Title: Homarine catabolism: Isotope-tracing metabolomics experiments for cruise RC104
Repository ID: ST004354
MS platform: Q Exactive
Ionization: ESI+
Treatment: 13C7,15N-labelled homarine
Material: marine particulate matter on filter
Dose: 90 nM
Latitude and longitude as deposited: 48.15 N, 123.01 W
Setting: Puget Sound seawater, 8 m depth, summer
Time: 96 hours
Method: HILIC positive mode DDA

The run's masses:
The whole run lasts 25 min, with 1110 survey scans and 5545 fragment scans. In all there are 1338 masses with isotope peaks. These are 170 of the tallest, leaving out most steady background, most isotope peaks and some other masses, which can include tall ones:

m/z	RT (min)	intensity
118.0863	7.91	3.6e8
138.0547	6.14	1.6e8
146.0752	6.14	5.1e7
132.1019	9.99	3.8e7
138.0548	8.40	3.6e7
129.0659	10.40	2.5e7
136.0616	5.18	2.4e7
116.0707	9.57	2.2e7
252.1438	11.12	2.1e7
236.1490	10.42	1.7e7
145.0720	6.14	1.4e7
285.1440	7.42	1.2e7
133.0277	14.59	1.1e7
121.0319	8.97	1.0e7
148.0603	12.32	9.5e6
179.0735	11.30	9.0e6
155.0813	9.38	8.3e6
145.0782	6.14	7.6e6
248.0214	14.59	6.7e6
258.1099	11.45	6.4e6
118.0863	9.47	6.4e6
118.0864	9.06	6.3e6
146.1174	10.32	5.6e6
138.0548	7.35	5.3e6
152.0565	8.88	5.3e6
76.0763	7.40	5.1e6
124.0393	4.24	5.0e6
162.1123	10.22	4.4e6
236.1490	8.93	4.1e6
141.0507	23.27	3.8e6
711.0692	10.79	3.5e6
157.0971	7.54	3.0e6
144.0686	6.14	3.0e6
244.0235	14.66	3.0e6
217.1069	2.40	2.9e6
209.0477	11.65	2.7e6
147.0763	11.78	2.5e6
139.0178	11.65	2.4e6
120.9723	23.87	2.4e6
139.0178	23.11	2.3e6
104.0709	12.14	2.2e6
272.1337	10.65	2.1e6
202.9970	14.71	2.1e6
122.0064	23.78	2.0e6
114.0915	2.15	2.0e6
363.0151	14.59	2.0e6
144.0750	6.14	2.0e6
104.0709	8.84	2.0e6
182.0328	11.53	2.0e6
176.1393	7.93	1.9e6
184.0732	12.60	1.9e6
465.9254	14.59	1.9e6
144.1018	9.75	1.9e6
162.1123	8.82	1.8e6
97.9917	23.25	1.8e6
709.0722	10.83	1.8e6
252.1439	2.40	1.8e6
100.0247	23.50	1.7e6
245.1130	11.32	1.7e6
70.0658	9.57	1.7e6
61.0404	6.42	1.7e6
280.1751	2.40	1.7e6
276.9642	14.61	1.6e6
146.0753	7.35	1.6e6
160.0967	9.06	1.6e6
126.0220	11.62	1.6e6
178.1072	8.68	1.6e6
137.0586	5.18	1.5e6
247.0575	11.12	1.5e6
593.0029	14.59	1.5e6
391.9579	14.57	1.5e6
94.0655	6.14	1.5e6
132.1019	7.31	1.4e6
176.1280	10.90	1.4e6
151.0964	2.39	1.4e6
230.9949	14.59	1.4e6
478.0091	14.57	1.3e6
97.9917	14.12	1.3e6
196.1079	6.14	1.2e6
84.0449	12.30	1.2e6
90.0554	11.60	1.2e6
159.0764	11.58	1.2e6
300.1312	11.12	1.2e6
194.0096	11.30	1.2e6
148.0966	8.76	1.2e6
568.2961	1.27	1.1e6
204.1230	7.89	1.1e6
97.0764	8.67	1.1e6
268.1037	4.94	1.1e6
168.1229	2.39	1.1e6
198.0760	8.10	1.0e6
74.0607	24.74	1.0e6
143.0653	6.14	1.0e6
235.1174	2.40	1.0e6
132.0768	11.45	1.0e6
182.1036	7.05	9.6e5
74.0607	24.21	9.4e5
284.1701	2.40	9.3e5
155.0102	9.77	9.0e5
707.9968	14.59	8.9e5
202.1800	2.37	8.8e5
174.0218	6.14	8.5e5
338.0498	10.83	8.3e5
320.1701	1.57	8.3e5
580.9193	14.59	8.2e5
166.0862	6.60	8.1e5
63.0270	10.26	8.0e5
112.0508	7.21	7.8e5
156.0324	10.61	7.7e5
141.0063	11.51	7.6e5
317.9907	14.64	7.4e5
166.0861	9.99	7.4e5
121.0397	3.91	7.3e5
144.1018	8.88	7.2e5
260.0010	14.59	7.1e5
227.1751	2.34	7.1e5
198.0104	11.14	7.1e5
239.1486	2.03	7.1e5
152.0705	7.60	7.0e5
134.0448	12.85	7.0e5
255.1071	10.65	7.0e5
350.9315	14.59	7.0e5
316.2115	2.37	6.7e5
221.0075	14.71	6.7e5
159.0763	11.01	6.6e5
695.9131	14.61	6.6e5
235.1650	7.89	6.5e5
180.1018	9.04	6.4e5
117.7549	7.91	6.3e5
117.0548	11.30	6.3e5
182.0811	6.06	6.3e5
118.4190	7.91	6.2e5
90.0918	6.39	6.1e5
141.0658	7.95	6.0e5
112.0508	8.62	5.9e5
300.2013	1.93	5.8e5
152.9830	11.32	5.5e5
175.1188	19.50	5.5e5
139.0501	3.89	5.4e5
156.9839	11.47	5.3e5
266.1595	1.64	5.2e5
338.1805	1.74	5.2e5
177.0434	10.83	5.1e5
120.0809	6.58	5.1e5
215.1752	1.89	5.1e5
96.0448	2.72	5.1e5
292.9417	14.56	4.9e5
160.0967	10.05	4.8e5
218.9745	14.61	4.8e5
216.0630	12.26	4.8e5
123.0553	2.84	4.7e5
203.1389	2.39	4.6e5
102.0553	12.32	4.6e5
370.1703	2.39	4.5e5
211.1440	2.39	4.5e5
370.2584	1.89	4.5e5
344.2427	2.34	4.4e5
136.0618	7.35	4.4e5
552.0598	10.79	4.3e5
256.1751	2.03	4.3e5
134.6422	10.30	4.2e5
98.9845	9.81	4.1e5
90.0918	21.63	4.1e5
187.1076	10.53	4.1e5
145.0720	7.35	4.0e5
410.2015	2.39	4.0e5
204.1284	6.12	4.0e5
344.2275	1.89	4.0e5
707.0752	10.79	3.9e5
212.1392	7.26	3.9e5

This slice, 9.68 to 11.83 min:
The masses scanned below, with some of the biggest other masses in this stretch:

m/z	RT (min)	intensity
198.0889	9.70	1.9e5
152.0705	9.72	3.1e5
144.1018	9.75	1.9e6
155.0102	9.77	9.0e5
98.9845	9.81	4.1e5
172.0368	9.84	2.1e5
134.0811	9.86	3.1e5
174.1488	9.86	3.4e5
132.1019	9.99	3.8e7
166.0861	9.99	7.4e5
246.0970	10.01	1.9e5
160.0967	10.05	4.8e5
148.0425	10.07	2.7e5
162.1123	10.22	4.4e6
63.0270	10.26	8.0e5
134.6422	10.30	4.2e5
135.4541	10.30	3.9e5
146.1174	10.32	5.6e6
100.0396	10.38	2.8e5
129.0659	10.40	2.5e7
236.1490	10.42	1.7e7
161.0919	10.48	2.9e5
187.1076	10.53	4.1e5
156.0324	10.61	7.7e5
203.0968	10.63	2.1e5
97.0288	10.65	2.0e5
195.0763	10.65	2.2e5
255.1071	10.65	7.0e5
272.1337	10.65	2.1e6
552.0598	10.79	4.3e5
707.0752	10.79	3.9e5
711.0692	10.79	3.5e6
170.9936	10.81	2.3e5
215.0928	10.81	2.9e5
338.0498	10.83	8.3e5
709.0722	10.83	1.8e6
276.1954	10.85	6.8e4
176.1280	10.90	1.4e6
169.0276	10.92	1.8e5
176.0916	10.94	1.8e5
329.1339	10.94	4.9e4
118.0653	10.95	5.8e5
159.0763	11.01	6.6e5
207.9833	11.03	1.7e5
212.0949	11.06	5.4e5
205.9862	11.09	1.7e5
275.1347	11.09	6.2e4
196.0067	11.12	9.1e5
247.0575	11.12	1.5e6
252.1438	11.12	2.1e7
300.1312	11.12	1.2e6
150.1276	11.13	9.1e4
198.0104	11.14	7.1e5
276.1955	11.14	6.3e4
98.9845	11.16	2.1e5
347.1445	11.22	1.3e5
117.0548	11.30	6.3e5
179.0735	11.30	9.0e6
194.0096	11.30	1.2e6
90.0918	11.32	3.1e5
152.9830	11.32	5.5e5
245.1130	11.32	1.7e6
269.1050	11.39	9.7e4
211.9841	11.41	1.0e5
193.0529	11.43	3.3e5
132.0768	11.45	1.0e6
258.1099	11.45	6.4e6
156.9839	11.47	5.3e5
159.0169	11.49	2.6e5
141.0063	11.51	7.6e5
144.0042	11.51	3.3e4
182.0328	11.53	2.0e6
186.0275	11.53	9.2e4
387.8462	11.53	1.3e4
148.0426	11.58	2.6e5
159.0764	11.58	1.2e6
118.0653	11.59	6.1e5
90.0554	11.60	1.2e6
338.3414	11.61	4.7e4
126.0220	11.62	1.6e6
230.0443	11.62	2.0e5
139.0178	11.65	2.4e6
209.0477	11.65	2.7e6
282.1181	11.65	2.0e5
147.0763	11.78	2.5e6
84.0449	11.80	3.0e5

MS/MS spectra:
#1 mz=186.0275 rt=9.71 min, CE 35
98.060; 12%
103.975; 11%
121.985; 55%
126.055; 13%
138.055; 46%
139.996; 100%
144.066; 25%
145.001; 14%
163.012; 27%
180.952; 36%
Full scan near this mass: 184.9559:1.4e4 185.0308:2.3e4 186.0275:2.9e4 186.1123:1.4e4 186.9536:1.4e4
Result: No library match. Formula: undetermined. The spectrum may be mixed.

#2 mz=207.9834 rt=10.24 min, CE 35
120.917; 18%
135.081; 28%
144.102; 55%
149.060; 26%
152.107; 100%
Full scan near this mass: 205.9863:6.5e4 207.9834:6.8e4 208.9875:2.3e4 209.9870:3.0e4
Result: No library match. Formula: undetermined.

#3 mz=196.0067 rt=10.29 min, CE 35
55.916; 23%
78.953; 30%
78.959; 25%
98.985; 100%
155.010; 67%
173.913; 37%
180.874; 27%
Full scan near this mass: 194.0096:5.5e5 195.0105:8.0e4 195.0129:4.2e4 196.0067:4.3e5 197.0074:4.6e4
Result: Likely inorganic or metal-containing ion. Confidence 0.65.

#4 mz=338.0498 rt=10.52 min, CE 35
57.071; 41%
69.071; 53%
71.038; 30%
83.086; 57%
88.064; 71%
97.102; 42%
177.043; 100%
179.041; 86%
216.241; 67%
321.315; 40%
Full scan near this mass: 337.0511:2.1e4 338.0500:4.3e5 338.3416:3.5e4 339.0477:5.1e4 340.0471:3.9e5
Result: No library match. Formula: undetermined. Low-mass fragments fit 97.102 C7H13+, 83.086 C6H11+, 69.071 C5H9+.

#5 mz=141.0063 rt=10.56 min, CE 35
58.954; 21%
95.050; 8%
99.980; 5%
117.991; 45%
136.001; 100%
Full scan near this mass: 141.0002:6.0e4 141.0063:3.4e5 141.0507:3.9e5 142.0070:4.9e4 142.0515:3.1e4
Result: Probably not a sample metabolite as such: magnesium adduct ion, MgC4H6N2Cl+. Confidence 0.69. The spectrum may be mixed.

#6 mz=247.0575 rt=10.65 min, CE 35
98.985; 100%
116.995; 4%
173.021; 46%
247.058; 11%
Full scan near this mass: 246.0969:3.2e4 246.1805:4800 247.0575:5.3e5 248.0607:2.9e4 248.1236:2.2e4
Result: Likely glycero-3-phospho-(1'-glycerol), O=P(O)(OCC(O)CO)OCC(O)CO (C6H15O8P, [M+H]+). Confidence 0.72.
Ranked candidates for C6H15O8P [M+H]+:
glycero-3-phospho-(1'-glycerol), O=P(O)(OCC(O)CO)OCC(O)CO, p=72%
O=P(O)(OCC(O)CO)OC(CO)CO, p=4%
other, p=24%
Peaks:
247.058 C6H16O8P+ (precursor)
173.021 C3H10O6P+ (C3H6O2 lost)
98.985 H4O4P+

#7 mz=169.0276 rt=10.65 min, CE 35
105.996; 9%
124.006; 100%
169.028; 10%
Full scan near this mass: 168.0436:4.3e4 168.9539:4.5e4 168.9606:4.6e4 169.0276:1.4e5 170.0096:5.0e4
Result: Ion C3H9N2O4S+, likely [M+H]+ of C3H8N2O4S; structure open. Confidence 0.96. Class: Carboxylic acids and derivatives.
Ranked candidates for C3H8N2O4S [M+H]+:
2-amino-2-carbamoylethane-1-sulfonic acid, NC(=O)C(N)CS(=O)(=O)O, p=43%
other, p=57%
Peaks:
169.028 C3H9N2O4S+ (precursor)
124.006 C2H6NO3S+ (CH3NO lost)
105.996 C2H4NO2S+ (CH5NO2 lost)

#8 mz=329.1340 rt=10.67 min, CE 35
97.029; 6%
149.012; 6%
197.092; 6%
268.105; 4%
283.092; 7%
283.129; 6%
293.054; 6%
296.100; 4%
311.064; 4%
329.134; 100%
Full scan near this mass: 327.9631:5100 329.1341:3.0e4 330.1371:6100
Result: Best ion formula, uncertain: C14H21N2O7+. This scan alone may not settle the call. Confidence 0.77.
Ranked candidates for C14H20N2O7 [M+H]+:
CC=C(NC1=C(OC)C(=NCC(=O)O)CC(O)(CO)C1)C(=O)O, p=24%
CC=C(N=C1CC(O)(CO)CC(NCC(=O)O)=C1OC)C(=O)O, p=6%
COC1=C(NCC(=O)O)CC(CO)=CC1=NC(C(=O)O)C(C)O, p=3%
other, p=67%
Peaks:
329.134 C14H21N2O7+ (precursor)
296.100 C13H16N2O6+•
283.129 C13H19N2O5+ (CH2O2 lost)
283.092 C12H15N2O6+ (C2H6O lost)
268.105 C12H16N2O5+•
197.092 C9H13N2O3+
97.029 C5H5O2+

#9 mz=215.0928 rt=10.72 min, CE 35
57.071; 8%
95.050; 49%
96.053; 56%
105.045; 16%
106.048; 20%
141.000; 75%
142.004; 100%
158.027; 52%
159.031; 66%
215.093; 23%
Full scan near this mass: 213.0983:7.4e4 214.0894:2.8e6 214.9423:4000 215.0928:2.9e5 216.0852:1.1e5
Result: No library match. Formula: undetermined. Losses from the precursor: C4H8 to 159.031. Low-mass fragments fit 105.045 C6H5N2+, 95.050 C6H7O+.

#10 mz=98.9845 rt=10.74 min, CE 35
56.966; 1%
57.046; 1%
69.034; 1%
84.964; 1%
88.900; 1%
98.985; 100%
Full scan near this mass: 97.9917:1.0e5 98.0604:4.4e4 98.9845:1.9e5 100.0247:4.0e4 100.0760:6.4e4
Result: Elutes with scan 6, whose fragments include this mass, so it may be a piece broken off in the ion source. From this scan alone: Likely inorganic or metal-containing ion. Confidence 0.65.

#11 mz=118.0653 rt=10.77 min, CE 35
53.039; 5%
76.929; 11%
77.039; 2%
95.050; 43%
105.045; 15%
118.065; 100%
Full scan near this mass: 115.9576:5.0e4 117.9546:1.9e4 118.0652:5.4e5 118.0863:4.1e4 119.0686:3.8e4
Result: Best ion formula, uncertain: C8H8N+.

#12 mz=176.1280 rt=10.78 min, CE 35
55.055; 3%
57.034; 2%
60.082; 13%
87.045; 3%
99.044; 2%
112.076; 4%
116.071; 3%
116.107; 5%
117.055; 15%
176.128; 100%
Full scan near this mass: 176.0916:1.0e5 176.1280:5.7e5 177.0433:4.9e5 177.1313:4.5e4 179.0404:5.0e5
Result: The ion is C8H18NO3+. Confidence 1.00.
Peaks:
176.128 C8H18NO3+ (precursor)
117.055 C5H9O3+ (C3H9N lost)
116.107 C6H14NO+ (C2H4O2 lost)
116.071 C5H10NO2+ (C3H8O lost)
112.076 C6H10NO+
99.044 C5H7O2+
87.045 C4H7O2+ (C4H11NO lost)
60.082 C3H10N+
57.034 C3H5O+
55.055 C4H7+

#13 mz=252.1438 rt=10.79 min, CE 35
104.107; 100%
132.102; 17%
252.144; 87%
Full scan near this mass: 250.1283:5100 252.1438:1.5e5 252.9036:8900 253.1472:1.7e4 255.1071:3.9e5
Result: Best ion formula, uncertain: C10H22NO6+. Confidence 0.80.
Peaks:
252.144 C10H22NO6+ (precursor)
132.102 C6H14NO2+
104.107 C5H14NO+

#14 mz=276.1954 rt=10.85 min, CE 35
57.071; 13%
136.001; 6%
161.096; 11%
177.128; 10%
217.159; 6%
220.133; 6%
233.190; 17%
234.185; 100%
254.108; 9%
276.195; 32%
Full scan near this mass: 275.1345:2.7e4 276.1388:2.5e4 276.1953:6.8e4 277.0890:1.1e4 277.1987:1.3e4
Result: The ion is C17H26NO2+. Confidence 0.93.
Ranked candidates for C17H25NO2 [M+H]+:
CC(C)(C)c1cc(C2CC(=O)N2)cc(C(C)(C)C)c1O (in silico), p=10%
3-(3,5-ditert-butyl-2-hydroxyphenyl)prop-2-enamide, CC(C)(C)c1cc(C=CC(N)=O)c(O)c(C(C)(C)C)c1, p=3%
other, p=87%
Peaks:
276.195 C17H26NO2+ (precursor)
234.185 C15H24NO+ (C2H2O lost)
233.190 C16H25O+ (HNCO lost)
220.133 C13H18NO2+ (C4H8 lost)
217.159 C15H21O+ (C2H5NO lost)
177.128 C12H17O+ (C5H9NO lost)
161.096 C11H13O+
57.071 C4H9+

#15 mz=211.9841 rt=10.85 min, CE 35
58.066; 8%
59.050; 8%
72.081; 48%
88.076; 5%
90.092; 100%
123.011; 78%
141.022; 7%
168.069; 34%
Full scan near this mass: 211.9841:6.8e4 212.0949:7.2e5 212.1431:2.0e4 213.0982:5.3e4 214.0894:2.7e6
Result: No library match. Formula: undetermined. The spectrum may be mixed.

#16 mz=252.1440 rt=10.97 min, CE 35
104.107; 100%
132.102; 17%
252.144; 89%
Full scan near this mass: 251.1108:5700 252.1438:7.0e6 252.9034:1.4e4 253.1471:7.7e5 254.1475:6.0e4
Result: Best ion formula, uncertain: C10H22NO6+. Confidence 0.80.
Peaks:
252.144 C10H22NO6+ (precursor)
132.102 C6H14NO2+
104.107 C5H14NO+

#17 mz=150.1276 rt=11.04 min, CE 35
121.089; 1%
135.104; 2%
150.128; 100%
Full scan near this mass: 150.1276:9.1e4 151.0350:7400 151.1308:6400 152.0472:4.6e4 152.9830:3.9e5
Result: The ion is C10H16N+. Confidence 1.00.
Peaks:
150.128 C10H16N+ (precursor)
135.104 C9H13N+•
121.089 C8H11N+•

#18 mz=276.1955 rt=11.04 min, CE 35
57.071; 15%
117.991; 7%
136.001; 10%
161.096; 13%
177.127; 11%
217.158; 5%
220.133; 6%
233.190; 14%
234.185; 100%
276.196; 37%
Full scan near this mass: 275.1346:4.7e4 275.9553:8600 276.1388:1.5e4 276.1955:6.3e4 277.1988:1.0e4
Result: The ion is C17H26NO2+. Confidence 0.93.
Ranked candidates for C17H25NO2 [M+H]+:
CC(C)(C)c1cc(C2CC(=O)N2)cc(C(C)(C)C)c1O (in silico), p=10%
3-(3,5-ditert-butyl-2-hydroxyphenyl)prop-2-enamide, CC(C)(C)c1cc(C=CC(N)=O)c(O)c(C(C)(C)C)c1, p=3%
other, p=87%
Peaks:
276.196 C17H26NO2+ (precursor)
234.185 C15H24NO+ (C2H2O lost)
233.190 C16H25O+ (HNCO lost)
220.133 C13H18NO2+ (C4H8 lost)
217.158 C15H21O+ (C2H5NO lost)
177.127 C12H17O+ (C5H9NO lost)
161.096 C11H13O+
57.071 C4H9+

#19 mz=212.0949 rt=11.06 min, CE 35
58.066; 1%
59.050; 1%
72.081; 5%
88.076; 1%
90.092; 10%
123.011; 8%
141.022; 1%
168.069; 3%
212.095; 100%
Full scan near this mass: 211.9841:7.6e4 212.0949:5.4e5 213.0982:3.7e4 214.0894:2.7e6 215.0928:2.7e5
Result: The ion is C7H18NO4S+. Confidence 1.00. Class: Organic sulfonic acids and derivatives.
Peaks:
212.095 C7H18NO4S+ (precursor)
168.069 C5H14NO3S+ (C2H4O lost)
141.022 C3H9O4S+ (C4H9N lost)
123.011 C3H7O3S+ (C4H11NO lost)
90.092 C4H12NO+
88.076 C4H10NO+
72.081 C4H10N+
59.050 C3H7O+
58.066 C3H8N+

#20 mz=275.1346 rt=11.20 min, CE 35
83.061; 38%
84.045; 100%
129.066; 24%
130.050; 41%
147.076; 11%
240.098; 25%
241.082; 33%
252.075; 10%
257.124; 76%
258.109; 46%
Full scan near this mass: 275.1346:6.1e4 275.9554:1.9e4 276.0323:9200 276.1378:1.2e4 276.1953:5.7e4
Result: Ion C10H19N4O5+, likely [M+H]+ of C10H18N4O5; structure open. Confidence 0.97. Class: Carboxylic acids and derivatives.
Ranked candidates for C10H18N4O5 [M+H]+:
H-Gln-Gln-OH, NC(=O)CCC(N)C(=O)NC(CCC(N)=O)C(=O)O, p=17%
Glutaminyl-Gamma-glutamate, NC(=O)CCC(N)C(=O)NC(=O)CCC(N)C(=O)O, p=3%
other, p=80%
Peaks:
258.109 C10H16N3O5+ (NH3 lost)
257.124 C10H17N4O4+ (H2O lost)
240.098 C10H14N3O4+ (H2O + NH3 lost)
147.076 C5H11N2O3+
130.050 C5H8NO3+
129.066 C5H9N2O2+
84.045 C4H6NO+
83.061 C4H7N2+

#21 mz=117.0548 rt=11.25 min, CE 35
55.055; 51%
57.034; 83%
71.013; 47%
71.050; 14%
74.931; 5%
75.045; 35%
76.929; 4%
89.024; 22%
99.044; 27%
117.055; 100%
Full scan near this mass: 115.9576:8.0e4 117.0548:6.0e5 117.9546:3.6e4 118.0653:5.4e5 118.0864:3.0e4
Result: The ion is C5H9O3+. Possibly formed in the source. Confidence 1.00.
Peaks:
117.055 C5H9O3+ (precursor)
99.044 C5H7O2+ (H2O lost)
89.024 C3H5O3+ (C2H4 lost)
75.045 C3H7O2+ (C2H2O lost)
71.050 C4H7O+ (CH2O2 lost)
71.013 C3H3O2+ (C2H6O lost)
57.034 C3H5O+ (C2H4O2 lost)
55.055 C4H7+ (CH2O3 lost)

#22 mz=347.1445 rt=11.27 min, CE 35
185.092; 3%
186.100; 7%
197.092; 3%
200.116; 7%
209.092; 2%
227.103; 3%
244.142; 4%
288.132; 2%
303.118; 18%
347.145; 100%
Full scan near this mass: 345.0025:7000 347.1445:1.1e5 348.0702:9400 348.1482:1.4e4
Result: Neutral formula C14H22N2O8 ([M+H]+); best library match Porphyra-334, SMILES COC1=C(NC(C(=O)O)C(C)O)CC(O)(CO)CC1=NCC(=O)O. Class: Organic acids and derivatives / Carboxylic acids and derivatives.
Peaks:
347.145 C14H23N2O8+ (precursor)
288.132 C12H20N2O6+•
227.103 C10H15N2O4+
209.092 C10H13N2O3+
197.092 C9H13N2O3+
185.092 C8H13N2O3+

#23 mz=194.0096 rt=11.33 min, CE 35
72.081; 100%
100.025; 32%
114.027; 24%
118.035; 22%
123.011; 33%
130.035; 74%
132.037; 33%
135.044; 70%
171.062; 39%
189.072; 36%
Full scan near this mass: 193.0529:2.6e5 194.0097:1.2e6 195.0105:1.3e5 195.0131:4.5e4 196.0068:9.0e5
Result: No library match. Formula: undetermined.

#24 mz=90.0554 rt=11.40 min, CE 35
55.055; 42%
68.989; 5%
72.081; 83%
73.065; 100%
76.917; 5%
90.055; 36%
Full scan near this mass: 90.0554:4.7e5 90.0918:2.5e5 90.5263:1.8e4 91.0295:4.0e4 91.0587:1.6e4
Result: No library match. Formula: undetermined.

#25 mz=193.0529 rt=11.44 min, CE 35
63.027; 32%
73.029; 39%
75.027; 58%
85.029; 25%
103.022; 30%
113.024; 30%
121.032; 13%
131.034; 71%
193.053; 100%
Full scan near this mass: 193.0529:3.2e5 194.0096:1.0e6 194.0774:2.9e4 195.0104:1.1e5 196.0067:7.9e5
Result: The ion is C7H13O4S+. Confidence 0.97.
Peaks:
193.053 C7H13O4S+ (precursor)
131.034 C5H7O4+ (C2H6S lost)
121.032 C4H9O2S+ (C3H4O2 lost)
113.024 C5H5O3+
103.022 C4H7OS+ (C3H6O3 lost)
85.029 C4H5O2+
75.027 C3H7S+
73.029 C3H5O2+
63.027 C2H7S+

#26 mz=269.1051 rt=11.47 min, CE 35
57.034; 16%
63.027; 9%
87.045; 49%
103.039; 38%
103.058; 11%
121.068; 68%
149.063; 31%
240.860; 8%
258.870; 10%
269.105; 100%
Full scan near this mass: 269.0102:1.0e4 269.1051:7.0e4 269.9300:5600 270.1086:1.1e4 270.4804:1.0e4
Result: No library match. Candidate ion formulas, none certain: C10H21O6S+ 0.75. Top candidate: [M+H]+ of C10H20O6S. Assuming C10H21O6S+: fragments: 149.063 C6H13O2S+, 121.068 C5H13OS+, 103.058 C5H11S+, 103.039 C4H7O3+, 87.045 C4H7O2+, 63.027 C2H7S+, 57.034 C3H5O+.

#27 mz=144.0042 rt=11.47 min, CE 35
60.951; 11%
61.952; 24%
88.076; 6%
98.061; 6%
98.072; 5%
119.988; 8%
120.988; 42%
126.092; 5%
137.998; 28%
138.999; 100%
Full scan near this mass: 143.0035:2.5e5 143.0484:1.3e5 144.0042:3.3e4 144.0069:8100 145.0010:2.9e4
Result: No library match. Formula: undetermined. The spectrum may be mixed.

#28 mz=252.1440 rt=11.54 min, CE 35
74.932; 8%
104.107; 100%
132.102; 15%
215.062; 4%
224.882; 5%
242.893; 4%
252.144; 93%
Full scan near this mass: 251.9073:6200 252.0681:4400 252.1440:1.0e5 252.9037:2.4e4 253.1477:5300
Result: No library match. Candidate ion formulas, none certain: C10H22NO6+ 0.61. Assuming C10H22NO6+: fragments: 132.102 C6H14NO2+, 104.107 C5H14NO+.

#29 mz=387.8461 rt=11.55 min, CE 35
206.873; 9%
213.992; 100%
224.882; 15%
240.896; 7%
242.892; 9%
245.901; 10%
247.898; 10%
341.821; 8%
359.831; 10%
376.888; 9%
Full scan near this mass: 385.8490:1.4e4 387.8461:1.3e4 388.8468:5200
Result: Likely inorganic or metal-containing ion. Confidence 0.65.

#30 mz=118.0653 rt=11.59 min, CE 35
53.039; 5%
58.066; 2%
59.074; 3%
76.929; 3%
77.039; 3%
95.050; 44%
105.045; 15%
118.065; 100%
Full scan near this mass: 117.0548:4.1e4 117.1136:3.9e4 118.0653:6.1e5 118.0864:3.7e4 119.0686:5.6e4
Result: Best ion formula, uncertain: C8H8N+.

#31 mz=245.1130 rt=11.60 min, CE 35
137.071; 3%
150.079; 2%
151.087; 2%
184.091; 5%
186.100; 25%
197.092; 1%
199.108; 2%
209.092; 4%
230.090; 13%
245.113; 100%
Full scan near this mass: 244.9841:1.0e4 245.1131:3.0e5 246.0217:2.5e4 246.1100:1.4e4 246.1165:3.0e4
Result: Likely Palythine, COC1=C(NCC(=O)O)CC(O)(CO)CC1=N (C10H16N2O5, [M+H]+). Confidence 0.79. Class: Carboxylic acids and derivatives.
Ranked candidates for C10H16N2O5 [M+H]+:
Palythine, COC1=C(NCC(=O)O)CC(O)(CO)CC1=N, p=79%
other, p=21%
Peaks:
245.113 C10H17N2O5+ (precursor)
230.090 C9H14N2O5+•
209.092 C10H13N2O3+ (2 H2O lost)
199.108 C9H15N2O3+ (CH2O2 lost)
197.092 C9H13N2O3+ (CH4O2 lost)
151.087 C8H11N2O+ (C2H6O4 lost)
137.071 C7H9N2O+

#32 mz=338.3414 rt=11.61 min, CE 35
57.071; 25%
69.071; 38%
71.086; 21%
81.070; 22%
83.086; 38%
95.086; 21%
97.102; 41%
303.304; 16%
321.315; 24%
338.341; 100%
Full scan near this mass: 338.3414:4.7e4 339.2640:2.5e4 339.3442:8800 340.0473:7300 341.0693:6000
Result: Ion C22H44NO+, likely [M+H]+ of C22H43NO; structure open. Confidence 0.93. Class: Fatty Acyls.
Peaks:
338.341 C22H44NO+ (precursor)
97.102 C7H13+
95.086 C7H11+
83.086 C6H11+
81.070 C6H9+
71.086 C5H11+
69.071 C5H9+
57.071 C4H9+

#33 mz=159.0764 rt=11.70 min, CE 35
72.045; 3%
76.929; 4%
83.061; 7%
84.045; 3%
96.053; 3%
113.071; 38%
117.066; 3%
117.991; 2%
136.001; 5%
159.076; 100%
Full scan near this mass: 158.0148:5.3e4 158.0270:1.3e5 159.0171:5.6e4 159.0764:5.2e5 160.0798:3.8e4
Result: Likely 5-hydroxyectoine, CC1=NC(C(=O)O)C(O)CN1 (C6H10N2O3, [M+H]+). Confidence 0.76. Class: Carboxylic acids and derivatives.
Ranked candidates for C6H10N2O3 [M+H]+:
5-hydroxyectoine, CC1=NC(C(=O)O)C(O)CN1, p=76%
other, p=24%
Peaks:
159.076 C6H11N2O3+ (precursor)
117.066 C4H9N2O2+ (C2H2O lost)
113.071 C5H9N2O+ (CH2O2 lost)
84.045 C4H6NO+ (C2H5NO2 lost)
83.061 C4H7N2+ (C2H4O3 lost)
72.045 C3H6NO+ (C3H5NO2 lost)

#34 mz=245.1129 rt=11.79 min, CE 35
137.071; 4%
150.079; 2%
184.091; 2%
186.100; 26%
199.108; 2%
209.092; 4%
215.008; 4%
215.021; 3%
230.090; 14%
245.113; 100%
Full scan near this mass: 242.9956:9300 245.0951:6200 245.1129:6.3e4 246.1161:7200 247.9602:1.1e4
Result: Likely Palythine, COC1=C(NCC(=O)O)CC(O)(CO)CC1=N (C10H16N2O5, [M+H]+). Confidence 0.77. Class: Carboxylic acids and derivatives.
Ranked candidates for C10H16N2O5 [M+H]+:
Palythine, COC1=C(NCC(=O)O)CC(O)(CO)CC1=N, p=77%
other, p=23%
Peaks:
245.113 C10H17N2O5+ (precursor)
230.090 C9H14N2O5+•
209.092 C10H13N2O3+ (2 H2O lost)
199.108 C9H15N2O3+ (CH2O2 lost)
137.071 C7H9N2O+

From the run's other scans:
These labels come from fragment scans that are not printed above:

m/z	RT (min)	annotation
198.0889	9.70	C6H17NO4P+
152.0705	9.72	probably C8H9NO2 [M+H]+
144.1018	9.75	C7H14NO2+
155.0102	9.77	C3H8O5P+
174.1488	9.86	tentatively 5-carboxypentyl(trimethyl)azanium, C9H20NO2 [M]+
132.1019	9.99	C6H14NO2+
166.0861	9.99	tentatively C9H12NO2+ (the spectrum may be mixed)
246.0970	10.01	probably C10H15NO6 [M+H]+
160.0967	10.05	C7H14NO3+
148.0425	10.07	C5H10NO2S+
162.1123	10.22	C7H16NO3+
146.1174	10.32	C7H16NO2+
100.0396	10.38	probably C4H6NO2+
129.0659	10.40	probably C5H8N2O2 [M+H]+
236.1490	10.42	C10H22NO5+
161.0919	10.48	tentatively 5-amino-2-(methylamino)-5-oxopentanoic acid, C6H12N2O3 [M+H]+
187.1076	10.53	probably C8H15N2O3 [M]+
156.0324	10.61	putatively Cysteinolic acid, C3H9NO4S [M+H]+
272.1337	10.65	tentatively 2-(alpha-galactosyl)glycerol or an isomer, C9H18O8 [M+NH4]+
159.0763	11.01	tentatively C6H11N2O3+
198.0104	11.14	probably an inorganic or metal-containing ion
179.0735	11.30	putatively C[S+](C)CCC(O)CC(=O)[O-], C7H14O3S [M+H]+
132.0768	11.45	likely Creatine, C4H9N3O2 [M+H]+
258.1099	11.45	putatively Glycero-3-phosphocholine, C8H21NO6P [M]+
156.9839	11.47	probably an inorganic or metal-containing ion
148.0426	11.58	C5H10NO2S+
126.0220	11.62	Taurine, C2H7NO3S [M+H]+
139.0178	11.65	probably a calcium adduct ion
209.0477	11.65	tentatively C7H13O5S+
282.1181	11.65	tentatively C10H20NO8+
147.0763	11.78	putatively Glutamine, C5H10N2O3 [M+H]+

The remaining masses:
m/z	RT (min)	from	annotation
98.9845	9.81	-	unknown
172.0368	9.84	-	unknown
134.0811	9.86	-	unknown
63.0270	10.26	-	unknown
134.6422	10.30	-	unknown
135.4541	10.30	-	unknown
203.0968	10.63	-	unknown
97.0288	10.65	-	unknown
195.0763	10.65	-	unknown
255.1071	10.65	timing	probably [M+H]+ of the molecule that gives 272.1337 (tentatively 2-(alpha-galactosyl)glycerol or an isomer)
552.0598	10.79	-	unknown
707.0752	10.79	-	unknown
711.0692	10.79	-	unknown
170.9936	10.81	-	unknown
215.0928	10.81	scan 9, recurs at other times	unknown (perhaps background, or a peak's tail)
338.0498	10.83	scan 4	unknown
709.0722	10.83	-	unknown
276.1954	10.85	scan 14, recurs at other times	C17H26NO2+ (perhaps background, or a peak's tail)
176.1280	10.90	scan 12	C8H18NO3+
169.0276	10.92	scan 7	probably C3H8N2O4S [M+H]+
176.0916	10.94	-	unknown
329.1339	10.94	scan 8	tentatively C14H21N2O7+
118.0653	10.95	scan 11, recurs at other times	tentatively C8H8N+ (perhaps background, or a peak's tail)
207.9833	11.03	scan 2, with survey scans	probably an isotope peak of 205.9862
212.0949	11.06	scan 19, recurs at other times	C7H18NO4S+ (perhaps background, or a peak's tail)
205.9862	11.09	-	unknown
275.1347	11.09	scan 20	probably C10H18N4O5 [M+H]+
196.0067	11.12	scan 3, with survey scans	probably an isotope peak of 194.0096
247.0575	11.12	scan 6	likely glycero-3-phospho-(1'-glycerol), C6H15O8P [M+H]+
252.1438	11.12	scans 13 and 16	tentatively C10H22NO6+
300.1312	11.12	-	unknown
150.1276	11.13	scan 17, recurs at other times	C10H16N+ (perhaps background, or a peak's tail)
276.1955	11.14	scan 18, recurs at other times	C17H26NO2+ (perhaps background, or a peak's tail)
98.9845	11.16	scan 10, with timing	probably an in-source fragment of the molecule that gives 247.0575 (likely glycero-3-phospho-(1'-glycerol))
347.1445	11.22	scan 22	putatively Porphyra-334, C14H22N2O8 [M+H]+
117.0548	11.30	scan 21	C5H9O3+
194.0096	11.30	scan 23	unknown
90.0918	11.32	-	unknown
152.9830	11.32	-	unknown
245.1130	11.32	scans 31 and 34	likely Palythine, C10H16N2O5 [M+H]+
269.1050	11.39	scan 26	unknown
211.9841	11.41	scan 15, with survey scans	probably an isotope peak of 209.9871
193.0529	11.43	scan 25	C7H13O4S+
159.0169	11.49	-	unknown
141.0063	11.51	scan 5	probably a magnesium adduct ion
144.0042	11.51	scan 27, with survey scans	probably an isotope peak of 141.0063
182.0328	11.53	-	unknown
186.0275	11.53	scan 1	unknown
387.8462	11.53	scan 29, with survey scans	probably an isotope peak of 385.8490
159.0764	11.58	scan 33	likely 5-hydroxyectoine, C6H10N2O3 [M+H]+
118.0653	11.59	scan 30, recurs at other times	tentatively C8H8N+ (perhaps background, or a peak's tail)
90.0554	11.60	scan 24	unknown
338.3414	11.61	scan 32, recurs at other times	probably C22H43NO [M+H]+ (perhaps background, or a peak's tail)
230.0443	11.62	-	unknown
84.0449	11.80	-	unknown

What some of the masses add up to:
- At 10.65 min, 2 masses probably come from one molecule, tentatively 2-(alpha-galactosyl)glycerol or an isomer (C9H18O8): 272.1337 [M+NH4]+ and 255.1071 [M+H]+.
- At 11.12 min, 2 masses probably come from one molecule, likely glycero-3-phospho-(1'-glycerol) (C6H15O8P): 247.0575 [M+H]+ and 98.9845 fragment.